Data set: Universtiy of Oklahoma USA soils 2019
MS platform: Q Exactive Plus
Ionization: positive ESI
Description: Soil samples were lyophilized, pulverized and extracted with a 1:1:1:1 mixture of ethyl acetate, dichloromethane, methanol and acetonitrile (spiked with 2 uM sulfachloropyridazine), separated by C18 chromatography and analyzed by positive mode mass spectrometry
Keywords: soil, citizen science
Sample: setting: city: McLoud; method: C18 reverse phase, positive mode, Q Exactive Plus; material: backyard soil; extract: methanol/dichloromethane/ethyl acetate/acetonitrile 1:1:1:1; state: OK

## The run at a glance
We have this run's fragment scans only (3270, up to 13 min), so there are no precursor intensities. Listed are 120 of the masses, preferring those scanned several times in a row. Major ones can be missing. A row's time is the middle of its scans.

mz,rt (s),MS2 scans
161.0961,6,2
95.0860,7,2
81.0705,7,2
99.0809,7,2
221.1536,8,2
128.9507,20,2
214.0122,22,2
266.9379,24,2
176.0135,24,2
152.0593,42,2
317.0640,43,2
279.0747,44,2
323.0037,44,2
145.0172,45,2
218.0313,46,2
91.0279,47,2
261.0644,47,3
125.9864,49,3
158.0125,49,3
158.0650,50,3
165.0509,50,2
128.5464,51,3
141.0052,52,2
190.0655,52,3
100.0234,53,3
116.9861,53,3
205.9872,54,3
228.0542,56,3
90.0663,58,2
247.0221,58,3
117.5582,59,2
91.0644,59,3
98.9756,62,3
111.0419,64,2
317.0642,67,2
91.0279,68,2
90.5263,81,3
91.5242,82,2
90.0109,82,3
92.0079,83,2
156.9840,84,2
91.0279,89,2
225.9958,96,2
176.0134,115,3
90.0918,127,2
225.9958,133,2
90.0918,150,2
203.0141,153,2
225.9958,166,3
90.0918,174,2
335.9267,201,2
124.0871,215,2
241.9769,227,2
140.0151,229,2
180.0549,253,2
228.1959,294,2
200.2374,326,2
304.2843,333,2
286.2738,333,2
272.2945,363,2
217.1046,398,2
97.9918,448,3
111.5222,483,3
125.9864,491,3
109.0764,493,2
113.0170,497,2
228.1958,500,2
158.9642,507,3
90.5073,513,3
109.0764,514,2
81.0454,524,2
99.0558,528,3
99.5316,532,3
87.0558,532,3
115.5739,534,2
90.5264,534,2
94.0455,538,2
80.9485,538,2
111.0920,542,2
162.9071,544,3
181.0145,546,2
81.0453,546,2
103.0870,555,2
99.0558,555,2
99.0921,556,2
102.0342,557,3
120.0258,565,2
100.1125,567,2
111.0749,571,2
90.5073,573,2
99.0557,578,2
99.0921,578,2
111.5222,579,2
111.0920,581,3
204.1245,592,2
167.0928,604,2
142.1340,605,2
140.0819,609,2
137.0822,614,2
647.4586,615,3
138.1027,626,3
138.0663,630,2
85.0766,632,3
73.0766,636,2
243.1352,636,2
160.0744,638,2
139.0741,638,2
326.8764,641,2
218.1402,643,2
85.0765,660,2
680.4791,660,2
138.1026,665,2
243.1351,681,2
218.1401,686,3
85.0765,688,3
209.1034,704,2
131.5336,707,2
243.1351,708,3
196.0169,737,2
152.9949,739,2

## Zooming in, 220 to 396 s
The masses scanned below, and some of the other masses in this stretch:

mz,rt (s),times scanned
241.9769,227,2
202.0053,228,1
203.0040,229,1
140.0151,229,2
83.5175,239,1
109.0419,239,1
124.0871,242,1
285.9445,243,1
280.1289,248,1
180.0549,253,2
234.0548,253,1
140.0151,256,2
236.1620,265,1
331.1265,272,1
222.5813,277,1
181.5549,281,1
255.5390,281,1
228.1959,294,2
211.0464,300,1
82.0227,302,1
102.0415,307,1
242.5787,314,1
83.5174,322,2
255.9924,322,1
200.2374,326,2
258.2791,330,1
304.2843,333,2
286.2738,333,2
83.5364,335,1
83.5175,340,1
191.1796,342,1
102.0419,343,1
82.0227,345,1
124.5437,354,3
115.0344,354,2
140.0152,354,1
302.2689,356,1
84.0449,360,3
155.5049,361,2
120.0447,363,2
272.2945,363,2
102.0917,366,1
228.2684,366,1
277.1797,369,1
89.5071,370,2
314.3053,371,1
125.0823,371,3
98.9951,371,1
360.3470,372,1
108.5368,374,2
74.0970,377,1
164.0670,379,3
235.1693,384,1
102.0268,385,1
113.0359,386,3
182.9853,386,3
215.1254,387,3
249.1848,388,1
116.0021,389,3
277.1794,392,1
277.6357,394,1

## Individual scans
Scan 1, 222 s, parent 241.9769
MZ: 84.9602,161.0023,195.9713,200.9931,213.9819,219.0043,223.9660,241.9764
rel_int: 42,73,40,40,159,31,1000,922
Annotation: Likely Quinclorac, O=C(O)c1c(Cl)ccc2cc(Cl)cnc12 (C10H5Cl2NO2, [M+H]+). Class: Quinolines and derivatives.
Chance of each structure for C10H5Cl2NO2 [M+H]+: 0.72 Quinclorac, O=C(O)c1c(Cl)ccc2cc(Cl)cnc12; 0.04 5,7-dichloroquinoline-8-carboxylic acid, O=C(O)c1c(Cl)cc(Cl)c2cccnc12; 0.24 something else
Peaks: 213.9819 C9H6Cl2NO+; 223.9660 C10H4Cl2NO+; 241.9764 precursor

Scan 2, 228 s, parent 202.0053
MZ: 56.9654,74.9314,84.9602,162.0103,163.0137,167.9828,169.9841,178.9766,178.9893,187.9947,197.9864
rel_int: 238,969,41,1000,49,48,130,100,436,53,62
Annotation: Reads as inorganic or metal-containing ion.

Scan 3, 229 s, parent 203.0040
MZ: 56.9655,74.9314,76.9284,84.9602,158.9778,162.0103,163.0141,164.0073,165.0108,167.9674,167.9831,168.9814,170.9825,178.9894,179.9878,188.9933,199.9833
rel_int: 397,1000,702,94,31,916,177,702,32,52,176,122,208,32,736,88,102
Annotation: Reads as inorganic or metal-containing ion.

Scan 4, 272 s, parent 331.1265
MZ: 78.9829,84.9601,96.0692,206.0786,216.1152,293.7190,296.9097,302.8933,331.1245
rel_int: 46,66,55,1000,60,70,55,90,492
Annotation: Tentative composition C15H20N2NaO5+.
Peaks: 206.0786 C9H13NNaO3+; 331.1245 precursor

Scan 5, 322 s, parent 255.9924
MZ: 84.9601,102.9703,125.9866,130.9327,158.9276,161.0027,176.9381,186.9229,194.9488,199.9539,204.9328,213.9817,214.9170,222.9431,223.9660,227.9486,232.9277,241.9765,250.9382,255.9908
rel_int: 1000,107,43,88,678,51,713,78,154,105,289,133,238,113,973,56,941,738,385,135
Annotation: Reads as inorganic or metal-containing ion.

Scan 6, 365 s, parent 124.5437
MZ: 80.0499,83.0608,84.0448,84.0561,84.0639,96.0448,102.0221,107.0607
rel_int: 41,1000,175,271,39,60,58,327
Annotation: Formula: undetermined. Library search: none.

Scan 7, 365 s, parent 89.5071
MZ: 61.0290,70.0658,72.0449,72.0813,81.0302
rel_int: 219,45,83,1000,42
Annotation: Formula: undetermined. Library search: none.

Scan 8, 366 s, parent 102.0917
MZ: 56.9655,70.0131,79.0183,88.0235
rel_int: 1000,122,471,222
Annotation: Tentative composition C5H12NO+. This spectrum alone may not be enough to confirm it. Much of the strong signal is not assigned to this ion.

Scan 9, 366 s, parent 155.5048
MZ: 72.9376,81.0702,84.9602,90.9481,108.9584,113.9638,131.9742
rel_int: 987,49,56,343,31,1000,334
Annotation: Reads as inorganic or metal-containing ion.

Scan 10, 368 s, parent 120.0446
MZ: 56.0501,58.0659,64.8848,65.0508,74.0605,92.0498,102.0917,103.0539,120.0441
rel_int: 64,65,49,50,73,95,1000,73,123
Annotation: Tentative composition C7H6NO+. This spectrum alone may not be enough to confirm it.

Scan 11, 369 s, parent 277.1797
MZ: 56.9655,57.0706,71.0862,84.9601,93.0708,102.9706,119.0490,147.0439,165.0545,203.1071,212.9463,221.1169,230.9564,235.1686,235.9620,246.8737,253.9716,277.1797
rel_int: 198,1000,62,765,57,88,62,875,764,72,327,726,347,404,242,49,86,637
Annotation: [M+H]+ of C17H24O3; best candidate, uncertain: 3,5-Di-tert-butyl-4-hydroxycinnamic acid, (E)-, CC(C)(C)c1cc(C=CC(=O)O)cc(C(C)(C)C)c1O.
Chance of each structure for C17H24O3 [M+H]+: 0.64 3,5-Di-tert-butyl-4-hydroxycinnamic acid, (E)-, CC(C)(C)c1cc(C=CC(=O)O)cc(C(C)(C)C)c1O; 0.36 something else
Peaks: 57.0706 C4H9+; 71.0862 C5H11+; 93.0708 C7H9+; 119.0490 C8H7O+; 147.0439 C9H7O2+; 165.0545 C9H9O3+; 203.1071 C13H15O2+; 221.1169 C13H17O3+; 235.1686 C15H23O2+; 277.1797 precursor

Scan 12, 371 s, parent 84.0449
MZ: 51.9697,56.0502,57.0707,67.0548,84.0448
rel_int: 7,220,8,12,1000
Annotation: C4H6NO+; most likely C4H5NO as [M+H]+. No structure assigned. A better scan would help confirm this.
Peaks: 56.0502 C3H6N+; 84.0448 precursor

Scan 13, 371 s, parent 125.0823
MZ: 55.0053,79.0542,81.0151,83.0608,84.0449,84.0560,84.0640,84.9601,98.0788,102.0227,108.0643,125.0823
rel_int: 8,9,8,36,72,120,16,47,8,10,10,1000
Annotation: Fragments with one fitting formula: 84.0449 C4H6NO+, 83.0608 C4H7N2+, 79.0542 C6H7+. Formula: undetermined. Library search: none.

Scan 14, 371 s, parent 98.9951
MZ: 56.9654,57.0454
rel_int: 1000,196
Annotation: Reads as inorganic or metal-containing ion. A better scan would help confirm this.

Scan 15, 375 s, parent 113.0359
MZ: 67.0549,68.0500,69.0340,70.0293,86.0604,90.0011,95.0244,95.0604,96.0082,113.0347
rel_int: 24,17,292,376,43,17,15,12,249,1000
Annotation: [M+H]+ of C4H4N2O2; best candidate, uncertain: Uracil, O=c1cc[nH]c(=O)[nH]1.
Chance of each structure for C4H4N2O2 [M+H]+: 0.52 Uracil, O=c1cc[nH]c(=O)[nH]1; 0.48 something else
Peaks: 70.0293 C3H4NO+; 96.0082 C4H2NO2+; 113.0347 precursor

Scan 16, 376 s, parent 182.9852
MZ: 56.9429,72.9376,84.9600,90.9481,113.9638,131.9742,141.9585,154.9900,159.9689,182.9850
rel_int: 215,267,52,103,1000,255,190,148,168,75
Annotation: Reads as inorganic or metal-containing ion.

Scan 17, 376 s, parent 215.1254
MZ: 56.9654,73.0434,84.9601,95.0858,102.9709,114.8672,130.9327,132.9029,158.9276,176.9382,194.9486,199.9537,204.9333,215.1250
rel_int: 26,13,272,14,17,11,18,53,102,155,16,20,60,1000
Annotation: Reads as inorganic or metal-containing ion.

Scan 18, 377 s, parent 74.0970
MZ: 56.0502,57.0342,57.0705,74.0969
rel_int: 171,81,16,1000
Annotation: Tentative composition C4H12N+.

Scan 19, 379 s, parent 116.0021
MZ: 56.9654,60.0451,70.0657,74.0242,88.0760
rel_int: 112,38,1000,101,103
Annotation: Formula: undetermined. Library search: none.

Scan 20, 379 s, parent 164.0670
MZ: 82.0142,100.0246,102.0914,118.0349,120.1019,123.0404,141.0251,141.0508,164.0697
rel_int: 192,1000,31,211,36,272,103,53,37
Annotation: Likely magnesium adduct ion: MgC6H10N3O+.

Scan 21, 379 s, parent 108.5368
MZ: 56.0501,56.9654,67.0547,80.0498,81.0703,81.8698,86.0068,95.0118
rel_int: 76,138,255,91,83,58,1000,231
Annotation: Formula: undetermined. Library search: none.

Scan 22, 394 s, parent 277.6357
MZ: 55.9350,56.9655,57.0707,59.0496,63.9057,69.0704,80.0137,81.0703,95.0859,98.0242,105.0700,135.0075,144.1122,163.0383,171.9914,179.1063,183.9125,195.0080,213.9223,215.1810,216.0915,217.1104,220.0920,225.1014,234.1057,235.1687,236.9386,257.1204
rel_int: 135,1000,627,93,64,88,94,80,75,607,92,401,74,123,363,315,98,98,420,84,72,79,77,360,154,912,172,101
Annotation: Fragments with one fitting formula: 69.0704 C5H9+, 59.0496 C3H7O+, 57.0707 C4H9+. Formula: undetermined. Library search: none.

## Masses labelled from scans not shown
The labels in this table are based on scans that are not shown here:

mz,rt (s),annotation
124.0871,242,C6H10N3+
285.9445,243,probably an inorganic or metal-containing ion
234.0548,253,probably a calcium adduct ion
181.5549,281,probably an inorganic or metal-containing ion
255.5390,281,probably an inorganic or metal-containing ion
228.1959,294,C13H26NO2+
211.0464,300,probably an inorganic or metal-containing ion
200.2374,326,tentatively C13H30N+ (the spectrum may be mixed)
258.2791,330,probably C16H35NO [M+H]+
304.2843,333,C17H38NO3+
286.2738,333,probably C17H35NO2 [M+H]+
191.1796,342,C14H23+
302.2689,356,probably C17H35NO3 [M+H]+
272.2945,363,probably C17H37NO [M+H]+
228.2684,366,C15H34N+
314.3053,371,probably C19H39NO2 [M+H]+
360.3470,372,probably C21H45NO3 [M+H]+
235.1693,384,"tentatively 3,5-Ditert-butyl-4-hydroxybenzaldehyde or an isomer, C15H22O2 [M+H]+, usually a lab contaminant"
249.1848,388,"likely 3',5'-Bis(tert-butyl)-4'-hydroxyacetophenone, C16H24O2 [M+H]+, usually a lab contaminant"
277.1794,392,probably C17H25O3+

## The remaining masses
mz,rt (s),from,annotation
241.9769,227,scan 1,"likely Quinclorac, C10H5Cl2NO2 [M+H]+"
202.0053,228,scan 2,probably an inorganic or metal-containing ion
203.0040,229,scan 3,probably an inorganic or metal-containing ion
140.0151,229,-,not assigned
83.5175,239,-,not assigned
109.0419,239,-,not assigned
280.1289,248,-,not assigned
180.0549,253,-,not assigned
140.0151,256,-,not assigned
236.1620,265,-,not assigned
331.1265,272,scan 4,tentatively C15H20N2NaO5+
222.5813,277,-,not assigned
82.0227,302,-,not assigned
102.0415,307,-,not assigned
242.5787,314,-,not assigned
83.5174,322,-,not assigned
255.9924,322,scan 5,probably an inorganic or metal-containing ion
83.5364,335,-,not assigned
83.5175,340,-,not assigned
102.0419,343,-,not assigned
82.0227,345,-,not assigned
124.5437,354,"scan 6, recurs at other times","not assigned (perhaps background, or a peak's tail)"
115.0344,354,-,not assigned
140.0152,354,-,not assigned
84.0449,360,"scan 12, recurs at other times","probably C4H5NO [M+H]+ (perhaps background, or a peak's tail)"
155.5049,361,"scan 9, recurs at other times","probably an inorganic or metal-containing ion (perhaps background, or a peak's tail)"
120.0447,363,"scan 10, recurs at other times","tentatively C7H6NO+ (perhaps background, or a peak's tail)"
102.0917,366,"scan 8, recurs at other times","tentatively C5H12NO+ (the spectrum may be mixed) (perhaps background, or a peak's tail)"
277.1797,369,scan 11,"tentatively 3,5-Di-tert-butyl-4-hydroxycinnamic acid, (E)-, C17H24O3 [M+H]+, usually a lab contaminant"
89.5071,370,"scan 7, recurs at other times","not assigned (perhaps background, or a peak's tail)"
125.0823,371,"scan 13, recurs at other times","not assigned (perhaps background, or a peak's tail)"
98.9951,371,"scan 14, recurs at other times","probably an inorganic or metal-containing ion (perhaps background, or a peak's tail)"
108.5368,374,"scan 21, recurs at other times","not assigned (perhaps background, or a peak's tail)"
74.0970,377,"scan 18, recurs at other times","tentatively C4H12N+ (perhaps background, or a peak's tail)"
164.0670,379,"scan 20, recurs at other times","probably a magnesium adduct ion (perhaps background, or a peak's tail)"
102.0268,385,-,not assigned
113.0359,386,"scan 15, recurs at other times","tentatively Uracil, C4H4N2O2 [M+H]+ (perhaps background, or a peak's tail)"
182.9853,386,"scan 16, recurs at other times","probably an inorganic or metal-containing ion (perhaps background, or a peak's tail)"
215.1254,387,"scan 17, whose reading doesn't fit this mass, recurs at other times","not assigned (perhaps background, or a peak's tail)"
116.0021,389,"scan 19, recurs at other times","not assigned (perhaps background, or a peak's tail)"
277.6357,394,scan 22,not assigned